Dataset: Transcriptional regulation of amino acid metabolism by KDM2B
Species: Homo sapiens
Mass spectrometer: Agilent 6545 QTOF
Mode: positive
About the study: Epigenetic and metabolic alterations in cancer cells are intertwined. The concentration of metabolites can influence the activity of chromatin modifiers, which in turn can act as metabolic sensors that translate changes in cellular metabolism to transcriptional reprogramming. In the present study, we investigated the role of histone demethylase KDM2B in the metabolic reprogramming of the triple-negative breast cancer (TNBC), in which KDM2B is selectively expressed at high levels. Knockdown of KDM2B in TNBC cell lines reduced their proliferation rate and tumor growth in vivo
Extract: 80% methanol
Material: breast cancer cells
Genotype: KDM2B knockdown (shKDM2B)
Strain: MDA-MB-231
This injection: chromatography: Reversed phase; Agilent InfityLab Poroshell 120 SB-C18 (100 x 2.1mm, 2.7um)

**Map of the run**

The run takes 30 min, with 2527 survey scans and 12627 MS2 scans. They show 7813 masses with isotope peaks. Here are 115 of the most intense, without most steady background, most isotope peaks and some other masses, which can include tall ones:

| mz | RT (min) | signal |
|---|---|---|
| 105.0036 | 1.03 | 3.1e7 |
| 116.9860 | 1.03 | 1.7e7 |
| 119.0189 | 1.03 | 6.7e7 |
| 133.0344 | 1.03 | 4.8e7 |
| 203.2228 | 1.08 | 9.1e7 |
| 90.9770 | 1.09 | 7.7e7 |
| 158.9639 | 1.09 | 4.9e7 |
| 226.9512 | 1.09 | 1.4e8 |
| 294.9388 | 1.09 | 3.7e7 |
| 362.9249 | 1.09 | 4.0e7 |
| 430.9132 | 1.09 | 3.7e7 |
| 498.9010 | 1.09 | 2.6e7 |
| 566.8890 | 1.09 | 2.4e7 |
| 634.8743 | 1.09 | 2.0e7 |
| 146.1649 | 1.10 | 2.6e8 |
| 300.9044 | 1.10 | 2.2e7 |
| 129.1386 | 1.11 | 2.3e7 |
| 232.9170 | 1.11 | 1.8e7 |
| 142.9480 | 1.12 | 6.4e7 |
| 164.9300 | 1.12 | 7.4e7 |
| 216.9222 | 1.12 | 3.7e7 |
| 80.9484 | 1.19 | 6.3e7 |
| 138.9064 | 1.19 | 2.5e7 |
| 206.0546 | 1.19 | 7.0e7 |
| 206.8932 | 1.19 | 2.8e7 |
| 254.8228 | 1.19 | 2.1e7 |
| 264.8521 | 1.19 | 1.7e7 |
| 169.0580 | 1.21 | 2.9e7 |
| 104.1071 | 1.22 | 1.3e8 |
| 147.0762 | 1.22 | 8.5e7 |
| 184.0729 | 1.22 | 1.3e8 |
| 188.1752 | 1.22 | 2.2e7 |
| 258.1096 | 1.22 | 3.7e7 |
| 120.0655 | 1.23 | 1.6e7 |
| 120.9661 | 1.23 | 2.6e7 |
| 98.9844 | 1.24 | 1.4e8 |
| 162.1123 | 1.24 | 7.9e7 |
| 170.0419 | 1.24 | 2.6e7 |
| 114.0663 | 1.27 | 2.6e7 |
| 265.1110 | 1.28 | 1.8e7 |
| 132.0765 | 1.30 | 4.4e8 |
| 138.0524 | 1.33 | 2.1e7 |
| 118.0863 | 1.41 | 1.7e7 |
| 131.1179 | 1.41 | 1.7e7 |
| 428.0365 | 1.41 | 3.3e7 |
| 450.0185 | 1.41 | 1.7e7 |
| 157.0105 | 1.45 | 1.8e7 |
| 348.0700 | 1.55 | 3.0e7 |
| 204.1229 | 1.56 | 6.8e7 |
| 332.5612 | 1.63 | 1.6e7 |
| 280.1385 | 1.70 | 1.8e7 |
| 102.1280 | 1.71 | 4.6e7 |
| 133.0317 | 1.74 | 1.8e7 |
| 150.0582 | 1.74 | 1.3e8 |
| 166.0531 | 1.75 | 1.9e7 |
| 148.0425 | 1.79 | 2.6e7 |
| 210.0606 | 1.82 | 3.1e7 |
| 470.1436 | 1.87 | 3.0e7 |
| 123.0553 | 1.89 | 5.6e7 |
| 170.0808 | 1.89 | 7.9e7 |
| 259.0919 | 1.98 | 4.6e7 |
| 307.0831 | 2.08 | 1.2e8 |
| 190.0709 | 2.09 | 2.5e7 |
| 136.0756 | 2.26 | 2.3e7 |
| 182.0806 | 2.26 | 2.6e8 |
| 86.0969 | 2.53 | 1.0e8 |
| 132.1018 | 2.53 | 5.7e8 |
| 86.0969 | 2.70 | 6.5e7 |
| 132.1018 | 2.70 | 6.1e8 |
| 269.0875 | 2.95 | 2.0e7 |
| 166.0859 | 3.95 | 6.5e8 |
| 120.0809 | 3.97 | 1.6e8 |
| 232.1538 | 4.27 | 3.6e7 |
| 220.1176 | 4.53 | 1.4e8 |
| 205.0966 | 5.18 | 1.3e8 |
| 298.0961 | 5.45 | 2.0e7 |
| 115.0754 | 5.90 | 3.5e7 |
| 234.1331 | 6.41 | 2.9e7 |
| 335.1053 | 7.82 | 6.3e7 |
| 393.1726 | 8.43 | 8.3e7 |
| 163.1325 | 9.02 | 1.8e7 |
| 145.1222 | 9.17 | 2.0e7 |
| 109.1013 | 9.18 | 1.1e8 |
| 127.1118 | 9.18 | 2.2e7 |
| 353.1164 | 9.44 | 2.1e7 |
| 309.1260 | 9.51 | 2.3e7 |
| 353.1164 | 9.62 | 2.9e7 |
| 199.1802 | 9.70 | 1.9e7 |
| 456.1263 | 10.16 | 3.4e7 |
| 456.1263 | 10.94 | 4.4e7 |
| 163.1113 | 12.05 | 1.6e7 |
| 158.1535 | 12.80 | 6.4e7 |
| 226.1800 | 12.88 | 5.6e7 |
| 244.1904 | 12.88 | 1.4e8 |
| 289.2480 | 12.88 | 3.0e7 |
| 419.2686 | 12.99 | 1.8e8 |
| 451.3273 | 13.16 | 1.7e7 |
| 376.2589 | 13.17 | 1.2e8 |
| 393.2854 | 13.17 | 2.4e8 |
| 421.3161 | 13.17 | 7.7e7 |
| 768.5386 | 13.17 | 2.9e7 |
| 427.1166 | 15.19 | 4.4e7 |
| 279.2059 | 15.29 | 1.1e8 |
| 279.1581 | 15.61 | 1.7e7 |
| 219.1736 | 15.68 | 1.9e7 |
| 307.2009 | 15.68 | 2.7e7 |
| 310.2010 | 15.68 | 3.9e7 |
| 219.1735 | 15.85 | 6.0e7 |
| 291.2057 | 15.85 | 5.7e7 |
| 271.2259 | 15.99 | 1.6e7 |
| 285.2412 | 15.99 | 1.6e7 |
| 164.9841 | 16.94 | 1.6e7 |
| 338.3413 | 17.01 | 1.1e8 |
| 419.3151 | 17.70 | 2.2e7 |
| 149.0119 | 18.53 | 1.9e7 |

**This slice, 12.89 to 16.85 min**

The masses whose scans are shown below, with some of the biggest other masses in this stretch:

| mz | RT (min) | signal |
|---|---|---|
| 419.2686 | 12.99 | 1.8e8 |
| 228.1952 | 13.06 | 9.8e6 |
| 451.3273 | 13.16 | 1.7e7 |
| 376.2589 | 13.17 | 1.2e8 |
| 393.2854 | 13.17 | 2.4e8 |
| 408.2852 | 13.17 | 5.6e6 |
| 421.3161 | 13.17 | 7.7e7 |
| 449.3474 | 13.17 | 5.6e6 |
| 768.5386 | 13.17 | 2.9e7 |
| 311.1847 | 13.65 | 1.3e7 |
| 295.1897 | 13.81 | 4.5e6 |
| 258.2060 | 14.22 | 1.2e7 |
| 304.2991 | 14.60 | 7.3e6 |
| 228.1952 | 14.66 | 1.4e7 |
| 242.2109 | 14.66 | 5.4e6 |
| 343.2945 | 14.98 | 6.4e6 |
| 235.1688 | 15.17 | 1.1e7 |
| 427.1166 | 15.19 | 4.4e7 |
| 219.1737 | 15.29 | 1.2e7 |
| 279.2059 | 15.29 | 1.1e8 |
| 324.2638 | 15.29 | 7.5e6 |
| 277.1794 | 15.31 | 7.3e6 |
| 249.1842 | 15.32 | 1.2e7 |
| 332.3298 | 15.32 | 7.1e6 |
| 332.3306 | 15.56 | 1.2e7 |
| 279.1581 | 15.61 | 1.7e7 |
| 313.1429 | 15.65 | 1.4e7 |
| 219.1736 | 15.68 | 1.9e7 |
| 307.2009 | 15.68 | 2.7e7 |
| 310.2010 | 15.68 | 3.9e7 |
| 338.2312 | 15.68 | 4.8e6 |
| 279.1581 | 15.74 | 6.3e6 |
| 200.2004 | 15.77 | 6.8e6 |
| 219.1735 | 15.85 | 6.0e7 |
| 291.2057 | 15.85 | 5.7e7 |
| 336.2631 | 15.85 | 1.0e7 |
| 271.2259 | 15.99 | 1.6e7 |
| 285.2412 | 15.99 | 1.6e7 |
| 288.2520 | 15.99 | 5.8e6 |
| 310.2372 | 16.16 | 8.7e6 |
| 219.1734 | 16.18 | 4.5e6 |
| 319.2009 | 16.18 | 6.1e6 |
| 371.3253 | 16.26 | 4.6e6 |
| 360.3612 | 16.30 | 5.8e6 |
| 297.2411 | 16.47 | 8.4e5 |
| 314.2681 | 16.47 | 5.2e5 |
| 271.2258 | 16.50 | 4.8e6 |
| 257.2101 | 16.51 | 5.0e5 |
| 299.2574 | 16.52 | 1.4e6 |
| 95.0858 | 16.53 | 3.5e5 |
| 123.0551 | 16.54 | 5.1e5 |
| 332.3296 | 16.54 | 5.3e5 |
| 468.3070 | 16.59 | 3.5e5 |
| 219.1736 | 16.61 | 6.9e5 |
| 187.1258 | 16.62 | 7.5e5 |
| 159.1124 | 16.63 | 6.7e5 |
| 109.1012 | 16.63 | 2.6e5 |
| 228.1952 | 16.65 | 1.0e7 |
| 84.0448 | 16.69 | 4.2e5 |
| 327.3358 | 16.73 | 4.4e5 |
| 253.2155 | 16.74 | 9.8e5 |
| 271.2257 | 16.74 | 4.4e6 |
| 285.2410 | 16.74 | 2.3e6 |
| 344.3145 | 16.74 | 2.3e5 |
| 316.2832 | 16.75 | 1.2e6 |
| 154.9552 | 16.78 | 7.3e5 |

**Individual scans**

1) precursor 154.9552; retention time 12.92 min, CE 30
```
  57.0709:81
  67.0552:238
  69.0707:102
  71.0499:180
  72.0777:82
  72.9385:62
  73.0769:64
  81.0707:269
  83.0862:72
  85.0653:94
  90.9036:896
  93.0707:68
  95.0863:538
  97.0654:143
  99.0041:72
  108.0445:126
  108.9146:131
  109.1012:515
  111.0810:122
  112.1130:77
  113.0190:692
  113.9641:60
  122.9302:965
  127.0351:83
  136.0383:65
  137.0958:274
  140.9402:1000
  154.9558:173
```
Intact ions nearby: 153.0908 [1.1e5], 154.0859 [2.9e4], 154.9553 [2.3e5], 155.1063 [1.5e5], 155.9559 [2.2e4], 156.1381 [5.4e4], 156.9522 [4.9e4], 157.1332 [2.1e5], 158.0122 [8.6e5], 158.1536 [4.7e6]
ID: Precursor loses CH4O to 122.9302, C2H6O to 108.9146.

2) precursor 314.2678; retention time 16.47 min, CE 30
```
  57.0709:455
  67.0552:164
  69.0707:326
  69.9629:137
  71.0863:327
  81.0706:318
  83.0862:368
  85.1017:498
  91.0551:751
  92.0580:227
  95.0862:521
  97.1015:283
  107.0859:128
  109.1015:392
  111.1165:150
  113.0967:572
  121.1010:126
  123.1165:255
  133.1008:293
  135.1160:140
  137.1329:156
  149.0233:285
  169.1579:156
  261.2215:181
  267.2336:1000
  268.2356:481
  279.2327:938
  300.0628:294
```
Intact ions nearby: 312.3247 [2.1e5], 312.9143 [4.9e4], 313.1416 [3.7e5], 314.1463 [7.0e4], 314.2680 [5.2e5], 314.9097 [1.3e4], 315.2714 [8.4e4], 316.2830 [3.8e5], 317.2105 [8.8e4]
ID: Ion C18H36NO3+, likely [M+NH4]+ of C18H32O3; structure open.
Peak assignments:
57.0709 C4H9+
67.0552 C5H7+
69.0707 C5H9+
71.0863 C5H11+
81.0706 C6H9+
83.0862 C6H11+
85.1017 C6H13+
91.0551 C7H7+
95.0862 C7H11+
97.1015 C7H13+
107.0859 C8H11+
109.1015 C8H13+
111.1165 C8H15+
113.0967 C7H13O+
121.1010 C9H13+
123.1165 C9H15+ (C9H21NO3 lost)
133.1008 C10H13+
137.1329 C10H17+ (C8H19NO3 lost)
261.2215 C18H29O+ (2 H2O + NH3 lost)
267.2336 C17H31O2+ (CH5NO lost)
279.2327 C18H31O2+ (H2O + NH3 lost)

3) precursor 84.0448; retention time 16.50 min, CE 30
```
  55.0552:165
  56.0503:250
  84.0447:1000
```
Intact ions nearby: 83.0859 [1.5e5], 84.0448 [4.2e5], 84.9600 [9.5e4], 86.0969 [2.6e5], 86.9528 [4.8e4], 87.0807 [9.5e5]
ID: Precursor loses CO to 56.0503. Small ions: 56.0503 C3H6N+.

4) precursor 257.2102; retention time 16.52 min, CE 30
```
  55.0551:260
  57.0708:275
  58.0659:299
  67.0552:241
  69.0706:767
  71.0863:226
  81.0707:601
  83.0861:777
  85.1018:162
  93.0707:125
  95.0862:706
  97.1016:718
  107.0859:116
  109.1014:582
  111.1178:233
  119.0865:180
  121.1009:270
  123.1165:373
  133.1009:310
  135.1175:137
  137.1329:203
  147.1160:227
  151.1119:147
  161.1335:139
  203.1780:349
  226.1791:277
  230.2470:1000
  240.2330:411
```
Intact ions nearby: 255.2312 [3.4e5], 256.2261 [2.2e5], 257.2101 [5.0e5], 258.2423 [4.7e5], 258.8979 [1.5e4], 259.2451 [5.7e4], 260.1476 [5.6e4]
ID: Composition C15H29O3+; not identified further.
Peak assignments:
55.0551 C4H7+
57.0708 C4H9+
67.0552 C5H7+ (C10H22O3 lost)
69.0706 C5H9+ (C10H20O3 lost)
71.0863 C5H11+ (C10H18O3 lost)
81.0707 C6H9+ (C9H20O3 lost)
83.0861 C6H11+ (C9H18O3 lost)
85.1018 C6H13+ (C9H16O3 lost)
93.0707 C7H9+
95.0862 C7H11+ (C8H18O3 lost)
97.1016 C7H13+ (C8H16O3 lost)
107.0859 C8H11+
109.1014 C8H13+ (C7H16O3 lost)
111.1178 C8H15+ (C7H14O3 lost)
119.0865 C9H11+
121.1009 C9H13+
123.1165 C9H15+ (C6H14O3 lost)
133.1009 C10H13+
135.1175 C10H15+
137.1329 C10H17+ (C5H12O3 lost)
161.1335 C12H17+

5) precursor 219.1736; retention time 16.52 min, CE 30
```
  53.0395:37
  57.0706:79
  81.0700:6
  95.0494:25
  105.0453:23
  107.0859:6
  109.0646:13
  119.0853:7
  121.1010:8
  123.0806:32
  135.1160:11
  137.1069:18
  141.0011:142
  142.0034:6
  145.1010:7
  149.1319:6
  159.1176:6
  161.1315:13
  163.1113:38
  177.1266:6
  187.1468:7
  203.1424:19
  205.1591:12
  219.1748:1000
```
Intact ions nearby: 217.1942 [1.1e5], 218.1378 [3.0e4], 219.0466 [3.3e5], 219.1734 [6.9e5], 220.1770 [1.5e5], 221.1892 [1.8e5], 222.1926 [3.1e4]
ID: Ion formula probably C15H23O+.

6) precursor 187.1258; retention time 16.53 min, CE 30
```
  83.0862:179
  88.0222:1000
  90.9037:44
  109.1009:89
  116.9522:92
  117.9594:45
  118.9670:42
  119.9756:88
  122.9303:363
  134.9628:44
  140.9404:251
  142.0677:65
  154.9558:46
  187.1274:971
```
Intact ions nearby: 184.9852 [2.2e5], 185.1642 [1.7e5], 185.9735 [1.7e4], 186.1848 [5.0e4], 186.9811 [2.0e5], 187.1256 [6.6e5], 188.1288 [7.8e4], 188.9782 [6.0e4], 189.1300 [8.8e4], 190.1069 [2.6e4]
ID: [M+H]+ of C9H18N2S; best candidate, uncertain: 3-cyclohexyl-1,1-dimethylthiourea, CN(C)C(=S)NC1CCCCC1.
Possible structures for C9H18N2S [M+H]+ (probability):
3-cyclohexyl-1,1-dimethylthiourea, CN(C)C(=S)NC1CCCCC1 (0.62)
other (0.38)
Peak assignments:
83.0862 C6H11+ (C3H8N2S lost)
88.0222 C3H6NS+ (C6H13N lost)
109.1009 C8H13+ (CH6N2S lost)
187.1274 C9H19N2S+ (precursor)

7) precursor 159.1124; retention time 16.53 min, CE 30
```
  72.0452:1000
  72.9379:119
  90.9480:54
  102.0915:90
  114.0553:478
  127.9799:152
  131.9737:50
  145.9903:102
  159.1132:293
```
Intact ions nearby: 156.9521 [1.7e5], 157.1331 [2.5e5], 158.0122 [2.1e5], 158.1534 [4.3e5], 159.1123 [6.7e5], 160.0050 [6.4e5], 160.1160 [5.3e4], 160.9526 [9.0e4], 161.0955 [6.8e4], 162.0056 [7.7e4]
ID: [M+H]+ of C7H14N2O2; best candidate, uncertain: N,N-dimethylmorpholine-4-carboxamide, CN(C)C(=O)N1CCOCC1.
Possible structures for C7H14N2O2 [M+H]+ (probability):
N,N-dimethylmorpholine-4-carboxamide, CN(C)C(=O)N1CCOCC1 (0.55)
other (0.45)
Peak assignments:
72.0452 C3H6NO+ (C4H9NO lost)
102.0915 C5H12NO+ (C2H3NO lost)
114.0553 C5H8NO2+ (C2H7N lost)
159.1132 C7H15N2O2+ (precursor)

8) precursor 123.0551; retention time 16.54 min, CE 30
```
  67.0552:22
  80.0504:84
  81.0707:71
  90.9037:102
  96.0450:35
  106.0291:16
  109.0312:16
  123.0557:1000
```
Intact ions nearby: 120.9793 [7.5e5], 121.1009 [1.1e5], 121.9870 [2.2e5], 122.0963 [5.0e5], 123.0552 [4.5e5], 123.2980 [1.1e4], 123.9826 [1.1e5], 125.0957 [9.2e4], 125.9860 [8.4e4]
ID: Composition C6H7N2O+; not identified further.

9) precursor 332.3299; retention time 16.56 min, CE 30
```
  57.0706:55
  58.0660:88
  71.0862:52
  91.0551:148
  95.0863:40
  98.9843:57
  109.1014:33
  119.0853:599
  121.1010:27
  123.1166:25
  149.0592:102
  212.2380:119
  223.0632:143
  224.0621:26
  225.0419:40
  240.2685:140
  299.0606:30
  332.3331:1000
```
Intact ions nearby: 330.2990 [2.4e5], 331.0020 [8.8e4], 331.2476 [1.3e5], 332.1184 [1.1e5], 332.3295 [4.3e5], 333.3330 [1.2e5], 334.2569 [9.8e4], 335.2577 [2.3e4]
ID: Composition C23H42N+; not identified further.
Peak assignments:
57.0706 C4H9+
58.0660 C3H8N+
71.0862 C5H11+
91.0551 C7H7+
95.0863 C7H11+
109.1014 C8H13+
119.0853 C9H11+
121.1010 C9H13+
123.1166 C9H15+
212.2380 C14H30N+ (C9H12 lost)
240.2685 C16H34N+ (C7H8 lost)
332.3331 C23H42N+ (precursor)

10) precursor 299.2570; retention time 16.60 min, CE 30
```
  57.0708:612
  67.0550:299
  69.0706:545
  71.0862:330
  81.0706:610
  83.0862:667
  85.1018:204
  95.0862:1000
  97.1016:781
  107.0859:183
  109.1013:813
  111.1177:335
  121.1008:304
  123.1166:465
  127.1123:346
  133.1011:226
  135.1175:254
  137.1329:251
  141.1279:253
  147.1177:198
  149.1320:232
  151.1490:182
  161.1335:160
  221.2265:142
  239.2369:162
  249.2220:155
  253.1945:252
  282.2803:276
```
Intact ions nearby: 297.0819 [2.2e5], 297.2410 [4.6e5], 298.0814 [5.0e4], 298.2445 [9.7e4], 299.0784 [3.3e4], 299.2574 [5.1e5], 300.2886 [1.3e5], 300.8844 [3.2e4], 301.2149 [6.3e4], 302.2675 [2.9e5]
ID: Composition C18H35O3+; not identified further.
Peak assignments:
57.0708 C4H9+
67.0550 C5H7+
69.0706 C5H9+
71.0862 C5H11+
81.0706 C6H9+
83.0862 C6H11+
85.1018 C6H13+
95.0862 C7H11+
97.1016 C7H13+
107.0859 C8H11+
109.1013 C8H13+ (C10H22O3 lost)
111.1177 C8H15+ (C10H20O3 lost)
121.1008 C9H13+
123.1166 C9H15+ (C9H20O3 lost)
127.1123 C8H15O+ (C10H20O2 lost)
133.1011 C10H13+
135.1175 C10H15+
137.1329 C10H17+ (C8H18O3 lost)
141.1279 C9H17O+ (C9H18O2 lost)
147.1177 C11H15+
151.1490 C11H19+ (C7H16O3 lost)
161.1335 C12H17+
221.2265 C16H29+ (C2H6O3 lost)
239.2369 C16H31O+ (C2H4O2 lost)
249.2220 C17H29O+

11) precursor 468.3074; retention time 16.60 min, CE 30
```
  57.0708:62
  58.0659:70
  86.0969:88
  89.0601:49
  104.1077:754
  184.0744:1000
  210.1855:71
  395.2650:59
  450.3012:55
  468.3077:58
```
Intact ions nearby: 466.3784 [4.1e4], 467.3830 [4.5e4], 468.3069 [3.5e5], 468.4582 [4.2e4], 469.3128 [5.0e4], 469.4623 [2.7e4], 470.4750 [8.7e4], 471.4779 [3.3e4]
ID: [M+H]+ of LPC 14:0, C22H46NO7P (rule-based lipid annotation). The spectrum gives chain length, not branching or attachment site.
Peak assignments:
57.0708 C4H9+
58.0659 C3H8N+
86.0969 C5H12N+
89.0601 C4H9O2+
104.1077 C5H14NO+
184.0744 C5H15NO4P+
210.1855 C13H24NO+
450.3012 C22H45NO6P+ (H2O lost)
468.3077 C22H47NO7P+ (precursor)

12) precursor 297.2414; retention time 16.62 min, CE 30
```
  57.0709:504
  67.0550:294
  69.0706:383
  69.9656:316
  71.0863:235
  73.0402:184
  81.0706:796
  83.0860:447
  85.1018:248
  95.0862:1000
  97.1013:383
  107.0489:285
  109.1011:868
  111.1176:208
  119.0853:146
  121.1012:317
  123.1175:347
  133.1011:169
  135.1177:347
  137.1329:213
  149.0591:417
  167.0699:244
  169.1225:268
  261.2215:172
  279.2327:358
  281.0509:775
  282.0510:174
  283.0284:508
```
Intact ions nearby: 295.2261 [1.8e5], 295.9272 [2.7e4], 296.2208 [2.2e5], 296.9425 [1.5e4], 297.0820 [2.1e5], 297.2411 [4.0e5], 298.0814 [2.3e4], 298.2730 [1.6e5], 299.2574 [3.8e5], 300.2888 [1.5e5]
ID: Elutes with scan 2, and together they fit one molecule, C18H32O3, as [M+NH4]+ there and [M+H]+ here. That would make the ion C18H33O3+.
Peak assignments:
57.0709 C4H9+
67.0550 C5H7+
69.0706 C5H9+
71.0863 C5H11+
81.0706 C6H9+
83.0860 C6H11+
85.1018 C6H13+
95.0862 C7H11+
97.1013 C7H13+
107.0489 C7H7O+
109.1011 C8H13+ (C10H20O3 lost)
111.1176 C8H15+ (C10H18O3 lost)
119.0853 C9H11+
121.1012 C9H13+ (C9H20O3 lost)
123.1175 C9H15+ (C9H18O3 lost)
133.1011 C10H13+
135.1177 C10H15+ (C8H18O3 lost)
137.1329 C10H17+ (C8H16O3 lost)
169.1225 C10H17O2+ (C8H16O lost)
261.2215 C18H29O+ (2 H2O lost)
279.2327 C18H31O2+ (H2O lost)

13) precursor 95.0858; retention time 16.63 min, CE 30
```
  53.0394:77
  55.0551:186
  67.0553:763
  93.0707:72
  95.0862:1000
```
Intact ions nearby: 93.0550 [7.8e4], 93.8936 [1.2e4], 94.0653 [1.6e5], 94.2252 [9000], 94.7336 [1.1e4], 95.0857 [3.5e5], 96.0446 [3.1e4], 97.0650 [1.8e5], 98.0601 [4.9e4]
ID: Composition C7H11+; not identified further. Possibly formed in the source.
Peak assignments:
53.0394 C4H5+ (C3H6 lost)
55.0551 C4H7+ (C3H4 lost)
67.0553 C5H7+ (C2H4 lost)
95.0862 C7H11+ (precursor)

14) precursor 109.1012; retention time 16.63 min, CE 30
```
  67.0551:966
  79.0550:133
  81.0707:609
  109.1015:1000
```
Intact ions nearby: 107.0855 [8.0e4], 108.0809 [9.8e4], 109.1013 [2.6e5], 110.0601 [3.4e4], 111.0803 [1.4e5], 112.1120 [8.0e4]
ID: Composition C8H13+; not identified further. Possibly formed in the source.
Peak assignments:
67.0551 C5H7+ (C3H6 lost)
79.0550 C6H7+ (C2H6 lost)
81.0707 C6H9+ (C2H4 lost)
109.1015 C8H13+ (precursor)

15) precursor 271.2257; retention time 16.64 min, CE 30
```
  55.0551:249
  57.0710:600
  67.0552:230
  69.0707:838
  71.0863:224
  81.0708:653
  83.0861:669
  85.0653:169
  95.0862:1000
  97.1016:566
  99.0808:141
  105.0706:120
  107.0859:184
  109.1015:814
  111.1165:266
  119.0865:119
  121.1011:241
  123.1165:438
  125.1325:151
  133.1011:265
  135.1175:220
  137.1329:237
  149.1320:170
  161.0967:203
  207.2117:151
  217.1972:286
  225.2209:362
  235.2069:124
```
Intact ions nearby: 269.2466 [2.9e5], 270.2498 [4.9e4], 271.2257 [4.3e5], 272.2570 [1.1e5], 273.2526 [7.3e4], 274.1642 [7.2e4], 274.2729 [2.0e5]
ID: Level 3: related to the [M+H]+ ion of 8-hydroxy-8-(3-octyloxiran-2-yl)octanoic acid, CCCCCCCCC1OC1C(O)CCCCCCC(=O)O, with -C2H4O (-44.0262 Da). So [M+H]+ of C16H30O3. Treat the relationship as a lead only.
Peak assignments:
55.0551 C4H7+
57.0710 C4H9+
67.0552 C5H7+
69.0707 C5H9+
71.0863 C5H11+
81.0708 C6H9+ (C10H22O3 lost)
83.0861 C6H11+ (C10H20O3 lost)
95.0862 C7H11+ (C9H20O3 lost)
97.1016 C7H13+ (C9H18O3 lost)
105.0706 C8H9+
107.0859 C8H11+
109.1015 C8H13+ (C8H18O3 lost)
111.1165 C8H15+ (C8H16O3 lost)
121.1011 C9H13+
123.1165 C9H15+ (C7H16O3 lost)
133.1011 C10H13+
135.1175 C10H15+
137.1329 C10H17+ (C6H14O3 lost)
235.2069 C16H27O+ (2 H2O lost)

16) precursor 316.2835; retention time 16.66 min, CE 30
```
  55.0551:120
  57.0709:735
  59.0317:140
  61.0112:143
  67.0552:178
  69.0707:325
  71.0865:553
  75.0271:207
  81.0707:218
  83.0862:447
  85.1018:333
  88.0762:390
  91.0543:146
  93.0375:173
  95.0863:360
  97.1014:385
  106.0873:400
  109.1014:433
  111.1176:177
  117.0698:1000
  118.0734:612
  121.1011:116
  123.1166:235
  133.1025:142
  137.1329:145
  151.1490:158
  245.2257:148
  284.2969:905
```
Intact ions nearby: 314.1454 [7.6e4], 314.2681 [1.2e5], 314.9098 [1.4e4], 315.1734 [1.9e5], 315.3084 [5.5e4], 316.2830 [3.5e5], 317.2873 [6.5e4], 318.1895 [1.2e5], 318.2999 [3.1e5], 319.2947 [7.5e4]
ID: Composition C18H38NO3+; not identified further.
Peak assignments:
55.0551 C4H7+
57.0709 C4H9+
67.0552 C5H7+
69.0707 C5H9+
71.0865 C5H11+
81.0707 C6H9+
83.0862 C6H11+
85.1018 C6H13+
91.0543 C7H7+
95.0863 C7H11+
97.1014 C7H13+
109.1014 C8H13+
111.1176 C8H15+
117.0698 C9H9+
121.1011 C9H13+
123.1166 C9H15+
133.1025 C10H13+
137.1329 C10H17+
151.1490 C11H19+

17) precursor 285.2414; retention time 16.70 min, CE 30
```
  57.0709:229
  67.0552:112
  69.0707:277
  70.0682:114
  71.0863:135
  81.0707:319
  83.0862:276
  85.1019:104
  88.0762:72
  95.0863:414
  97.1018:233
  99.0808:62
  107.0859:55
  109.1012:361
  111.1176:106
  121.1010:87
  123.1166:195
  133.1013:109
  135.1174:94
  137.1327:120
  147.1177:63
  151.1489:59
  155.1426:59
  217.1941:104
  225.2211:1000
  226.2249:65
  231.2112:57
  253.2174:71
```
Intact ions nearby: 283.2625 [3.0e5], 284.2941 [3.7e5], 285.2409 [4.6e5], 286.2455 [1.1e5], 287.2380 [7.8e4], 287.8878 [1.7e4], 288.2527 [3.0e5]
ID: Ion C17H33O3+, likely [M+H]+ of C17H32O3; structure open.
Peak assignments:
57.0709 C4H9+
67.0552 C5H7+
69.0707 C5H9+
71.0863 C5H11+
81.0707 C6H9+
83.0862 C6H11+
85.1019 C6H13+
95.0863 C7H11+ (C10H22O3 lost)
97.1018 C7H13+ (C10H20O3 lost)
99.0808 C6H11O+ (C11H22O2 lost)
107.0859 C8H11+
109.1012 C8H13+ (C9H20O3 lost)
111.1176 C8H15+ (C9H18O3 lost)
121.1010 C9H13+
123.1166 C9H15+ (C8H18O3 lost)
133.1013 C10H13+
135.1174 C10H15+
137.1327 C10H17+ (C7H16O3 lost)
147.1177 C11H15+
151.1489 C11H19+ (C6H14O3 lost)
155.1426 C10H19O+ (C7H14O2 lost)
225.2211 C15H29O+ (C2H4O2 lost)
231.2112 C17H27+ (3 H2O lost)
253.2174 C16H29O2+ (CH4O lost)

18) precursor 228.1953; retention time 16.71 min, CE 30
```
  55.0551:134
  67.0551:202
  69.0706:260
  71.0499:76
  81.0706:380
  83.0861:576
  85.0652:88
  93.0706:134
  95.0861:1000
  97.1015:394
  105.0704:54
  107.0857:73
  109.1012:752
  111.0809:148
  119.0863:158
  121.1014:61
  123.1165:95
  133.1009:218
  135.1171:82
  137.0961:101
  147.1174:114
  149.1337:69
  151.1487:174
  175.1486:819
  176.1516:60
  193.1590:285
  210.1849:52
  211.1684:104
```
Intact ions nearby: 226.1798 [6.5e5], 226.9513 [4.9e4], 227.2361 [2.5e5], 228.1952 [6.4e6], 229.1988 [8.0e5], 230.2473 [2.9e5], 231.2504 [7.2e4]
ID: Composition C13H26NO2+; not identified further. Likely class: Fatty Acyls.
Peak assignments:
55.0551 C4H7+ (C9H19NO2 lost)
67.0551 C5H7+ (C8H19NO2 lost)
69.0706 C5H9+ (C8H17NO2 lost)
71.0499 C4H7O+ (C9H19NO lost)
81.0706 C6H9+ (C7H17NO2 lost)
83.0861 C6H11+ (C7H15NO2 lost)
85.0652 C5H9O+ (C8H17NO lost)
93.0706 C7H9+
95.0861 C7H11+ (C6H15NO2 lost)
97.1015 C7H13+ (C6H13NO2 lost)
105.0704 C8H9+
107.0857 C8H11+
109.1012 C8H13+ (C5H13NO2 lost)
111.0809 C7H11O+ (C6H15NO lost)
119.0863 C9H11+
121.1014 C9H13+
123.1165 C9H15+ (C4H11NO2 lost)
133.1009 C10H13+
135.1171 C10H15+
147.1174 C11H15+
149.1337 C11H17+
151.1487 C11H19+ (C2H7NO2 lost)
175.1486 C13H19+ (2 H2O + NH3 lost)
193.1590 C13H21O+ (H2O + NH3 lost)

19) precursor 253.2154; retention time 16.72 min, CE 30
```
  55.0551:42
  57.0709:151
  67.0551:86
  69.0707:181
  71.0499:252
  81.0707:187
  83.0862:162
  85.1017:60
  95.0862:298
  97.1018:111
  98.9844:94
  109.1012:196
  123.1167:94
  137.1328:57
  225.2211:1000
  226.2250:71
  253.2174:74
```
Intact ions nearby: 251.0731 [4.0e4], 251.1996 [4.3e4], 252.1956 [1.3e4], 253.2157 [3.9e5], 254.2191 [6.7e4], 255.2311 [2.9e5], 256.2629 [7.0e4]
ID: Comes out with scan 15, and together they fit one molecule, C16H30O3, as [M+H]+ there and [M+H-H2O]+ here. That would make the ion C16H29O2+.
Peak assignments:
55.0551 C4H7+ (C12H22O2 lost)
57.0709 C4H9+ (C12H20O2 lost)
67.0551 C5H7+ (C11H22O2 lost)
69.0707 C5H9+ (C11H20O2 lost)
71.0499 C4H7O+ (C12H22O lost)
81.0707 C6H9+ (C10H20O2 lost)
83.0862 C6H11+ (C10H18O2 lost)
85.1017 C6H13+ (C10H16O2 lost)
95.0862 C7H11+ (C9H18O2 lost)
97.1018 C7H13+ (C9H16O2 lost)
109.1012 C8H13+ (C8H16O2 lost)
123.1167 C9H15+ (C7H14O2 lost)
137.1328 C10H17+ (C6H12O2 lost)
225.2211 C15H29O+ (CO lost)
253.2174 C16H29O2+ (precursor)

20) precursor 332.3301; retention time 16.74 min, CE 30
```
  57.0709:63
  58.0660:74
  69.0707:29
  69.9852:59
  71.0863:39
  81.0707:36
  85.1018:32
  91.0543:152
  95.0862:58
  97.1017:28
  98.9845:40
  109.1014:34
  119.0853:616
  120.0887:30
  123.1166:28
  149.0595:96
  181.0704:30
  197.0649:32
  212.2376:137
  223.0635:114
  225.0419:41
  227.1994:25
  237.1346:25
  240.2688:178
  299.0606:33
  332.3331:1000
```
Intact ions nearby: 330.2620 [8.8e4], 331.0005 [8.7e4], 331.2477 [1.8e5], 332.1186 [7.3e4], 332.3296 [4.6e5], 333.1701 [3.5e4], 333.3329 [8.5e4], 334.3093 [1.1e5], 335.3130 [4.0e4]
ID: Composition C23H42N+; not identified further.
Peak assignments:
57.0709 C4H9+
58.0660 C3H8N+
69.0707 C5H9+
71.0863 C5H11+
81.0707 C6H9+
85.1018 C6H13+
91.0543 C7H7+
95.0862 C7H11+
97.1017 C7H13+
109.1014 C8H13+
119.0853 C9H11+
123.1166 C9H15+
212.2376 C14H30N+ (C9H12 lost)
240.2688 C16H34N+ (C7H8 lost)
332.3331 C23H42N+ (precursor)

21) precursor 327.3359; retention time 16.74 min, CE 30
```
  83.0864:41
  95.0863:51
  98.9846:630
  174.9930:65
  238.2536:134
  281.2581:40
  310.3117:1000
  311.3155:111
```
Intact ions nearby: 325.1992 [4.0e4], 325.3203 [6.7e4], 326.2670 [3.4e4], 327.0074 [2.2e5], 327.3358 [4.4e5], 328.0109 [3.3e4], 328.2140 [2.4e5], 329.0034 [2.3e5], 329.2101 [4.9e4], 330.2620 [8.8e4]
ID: Ion formula probably C20H43N2O+. Possibly formed in the source.
Peak assignments:
83.0864 C6H11+
95.0863 C7H11+
238.2536 C16H32N+ (C4H11NO lost)
310.3117 C20H40NO+ (NH3 lost)

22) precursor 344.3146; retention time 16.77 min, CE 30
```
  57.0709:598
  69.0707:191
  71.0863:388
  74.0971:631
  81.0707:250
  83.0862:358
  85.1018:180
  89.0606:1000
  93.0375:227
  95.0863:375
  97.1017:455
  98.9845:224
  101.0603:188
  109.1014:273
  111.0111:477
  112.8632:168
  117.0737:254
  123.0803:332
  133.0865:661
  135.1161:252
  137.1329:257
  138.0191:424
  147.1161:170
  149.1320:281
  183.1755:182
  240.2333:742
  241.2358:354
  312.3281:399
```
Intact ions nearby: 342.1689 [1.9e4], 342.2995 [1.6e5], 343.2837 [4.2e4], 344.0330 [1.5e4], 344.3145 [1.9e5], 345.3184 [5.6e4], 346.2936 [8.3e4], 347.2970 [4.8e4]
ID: Composition C20H42NO3+; not identified further.
Peak assignments:
57.0709 C4H9+
69.0707 C5H9+
71.0863 C5H11+
81.0707 C6H9+
83.0862 C6H11+
85.1018 C6H13+
95.0863 C7H11+
97.1017 C7H13+
101.0603 C5H9O2+
109.1014 C8H13+
123.0803 C8H11O+
137.1329 C10H17+
183.1755 C12H23O+ (C8H19NO2 lost)
240.2333 C15H30NO+ (C5H12O2 lost)

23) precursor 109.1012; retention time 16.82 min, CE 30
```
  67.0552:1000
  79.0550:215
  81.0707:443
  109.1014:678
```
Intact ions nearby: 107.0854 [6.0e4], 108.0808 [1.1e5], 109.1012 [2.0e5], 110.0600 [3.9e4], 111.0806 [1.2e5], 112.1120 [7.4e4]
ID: Composition C8H13+; not identified further. Possibly formed in the source.
Peak assignments:
67.0552 C5H7+ (C3H6 lost)
79.0550 C6H7+ (C2H6 lost)
81.0707 C6H9+ (C2H4 lost)
109.1014 C8H13+ (precursor)

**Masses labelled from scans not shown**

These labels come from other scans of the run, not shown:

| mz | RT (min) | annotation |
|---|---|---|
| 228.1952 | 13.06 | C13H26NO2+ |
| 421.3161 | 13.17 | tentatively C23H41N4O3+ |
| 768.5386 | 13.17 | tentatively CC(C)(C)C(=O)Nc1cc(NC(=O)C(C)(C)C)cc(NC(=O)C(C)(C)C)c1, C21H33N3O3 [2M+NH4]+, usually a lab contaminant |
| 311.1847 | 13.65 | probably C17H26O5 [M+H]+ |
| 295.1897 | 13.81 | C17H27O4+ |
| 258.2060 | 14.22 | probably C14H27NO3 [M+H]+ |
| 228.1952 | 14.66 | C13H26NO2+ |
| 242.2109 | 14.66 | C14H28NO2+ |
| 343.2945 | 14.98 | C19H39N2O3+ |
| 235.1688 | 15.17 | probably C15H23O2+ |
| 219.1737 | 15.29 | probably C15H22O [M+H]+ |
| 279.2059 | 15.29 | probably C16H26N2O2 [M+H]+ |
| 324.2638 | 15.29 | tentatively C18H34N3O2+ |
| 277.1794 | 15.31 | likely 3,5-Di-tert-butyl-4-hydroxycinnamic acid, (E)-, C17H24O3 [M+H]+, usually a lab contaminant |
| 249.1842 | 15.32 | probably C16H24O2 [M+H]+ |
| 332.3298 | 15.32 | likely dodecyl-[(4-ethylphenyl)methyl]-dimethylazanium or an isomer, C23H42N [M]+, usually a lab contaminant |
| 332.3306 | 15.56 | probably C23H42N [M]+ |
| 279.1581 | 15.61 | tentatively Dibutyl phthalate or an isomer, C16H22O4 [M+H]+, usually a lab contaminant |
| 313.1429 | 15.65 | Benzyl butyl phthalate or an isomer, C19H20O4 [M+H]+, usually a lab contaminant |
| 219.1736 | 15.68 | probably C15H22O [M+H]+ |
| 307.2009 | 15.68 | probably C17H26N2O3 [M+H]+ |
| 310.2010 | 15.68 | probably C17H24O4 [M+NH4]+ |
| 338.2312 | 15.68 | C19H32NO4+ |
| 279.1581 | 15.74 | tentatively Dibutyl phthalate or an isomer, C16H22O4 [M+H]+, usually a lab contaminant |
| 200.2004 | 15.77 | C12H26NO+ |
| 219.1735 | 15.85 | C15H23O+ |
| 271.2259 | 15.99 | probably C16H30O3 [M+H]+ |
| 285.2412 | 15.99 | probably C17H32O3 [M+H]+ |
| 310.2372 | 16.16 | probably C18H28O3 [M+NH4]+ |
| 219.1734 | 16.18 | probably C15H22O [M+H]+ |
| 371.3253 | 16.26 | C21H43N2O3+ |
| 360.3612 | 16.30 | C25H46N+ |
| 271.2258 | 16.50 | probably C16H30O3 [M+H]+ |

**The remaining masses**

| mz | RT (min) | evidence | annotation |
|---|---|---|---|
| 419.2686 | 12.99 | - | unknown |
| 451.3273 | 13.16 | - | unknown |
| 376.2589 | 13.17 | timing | probably [M+H]+ of the molecule that gives 768.5386 (C21H33N3O3), usually a lab contaminant |
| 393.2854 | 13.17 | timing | probably [M+NH4]+ of the molecule that gives 768.5386 (C21H33N3O3), usually a lab contaminant |
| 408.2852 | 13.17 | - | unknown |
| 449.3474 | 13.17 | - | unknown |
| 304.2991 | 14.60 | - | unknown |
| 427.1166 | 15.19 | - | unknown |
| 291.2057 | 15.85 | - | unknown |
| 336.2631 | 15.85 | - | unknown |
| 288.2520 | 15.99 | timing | probably [M+NH4]+ of the molecule that gives 271.2259 (C16H30O3) |
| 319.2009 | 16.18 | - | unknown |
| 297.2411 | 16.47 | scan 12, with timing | probably [M+H]+ of the molecule that gives 314.2681 (C18H32O3) |
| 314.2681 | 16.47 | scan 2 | probably C18H32O3 [M+NH4]+ |
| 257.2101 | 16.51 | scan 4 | C15H29O3+ |
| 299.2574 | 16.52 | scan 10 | C18H35O3+ |
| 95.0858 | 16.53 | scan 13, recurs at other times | C7H11+ (perhaps background, or a peak's tail) |
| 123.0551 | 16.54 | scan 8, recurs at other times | probably C6H7N2O+ (perhaps background, or a peak's tail) |
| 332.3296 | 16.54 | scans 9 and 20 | C23H42N+ |
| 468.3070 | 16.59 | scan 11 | LPC 14:0, C22H46NO7P [M+H]+ |
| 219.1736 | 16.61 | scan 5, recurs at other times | tentatively C15H23O+ (perhaps background, or a peak's tail) |
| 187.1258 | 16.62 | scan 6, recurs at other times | tentatively 3-cyclohexyl-1,1-dimethylthiourea, C9H18N2S [M+H]+ (perhaps background, or a peak's tail) |
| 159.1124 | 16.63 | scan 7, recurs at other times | tentatively N,N-dimethylmorpholine-4-carboxamide, C7H14N2O2 [M+H]+ (perhaps background, or a peak's tail) |
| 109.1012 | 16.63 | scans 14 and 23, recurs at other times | C8H13+ (perhaps background, or a peak's tail) |
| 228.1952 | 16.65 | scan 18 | C13H26NO2+ |
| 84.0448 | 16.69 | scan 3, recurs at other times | unknown (perhaps background, or a peak's tail) |
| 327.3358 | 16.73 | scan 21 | tentatively C20H43N2O+ |
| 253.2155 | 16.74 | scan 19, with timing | probably [M+H-H2O]+ of the molecule that gives 271.2257 (C16H30O3) |
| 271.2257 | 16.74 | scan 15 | probably C16H30O3 [M+H]+ |
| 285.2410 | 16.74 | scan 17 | probably C17H32O3 [M+H]+ |
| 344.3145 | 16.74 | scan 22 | C20H42NO3+ |
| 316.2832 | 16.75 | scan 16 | C18H38NO3+ |
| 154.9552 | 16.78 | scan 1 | unknown |

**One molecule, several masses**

- At 13.17 min, 3 masses probably come from one molecule, tentatively CC(C)(C)C(=O)Nc1cc(NC(=O)C(C)(C)C)cc(NC(=O)C(C)(C)C)c1 (C21H33N3O3), usually a lab contaminant: 768.5386 [2M+NH4]+, 376.2589 [M+H]+ and 393.2854 [M+NH4]+.
- At 15.99 min, 2 masses probably come from one molecule, C16H30O3: 271.2259 [M+H]+ and 288.2520 [M+NH4]+.
- At 16.47 min, 2 masses probably come from one molecule, C18H32O3: 314.2681 [M+NH4]+ and 297.2411 [M+H]+.
- At 16.74 min, 2 masses probably come from one molecule, C16H30O3: 271.2257 [M+H]+ and 253.2155 [M+H-H2O]+.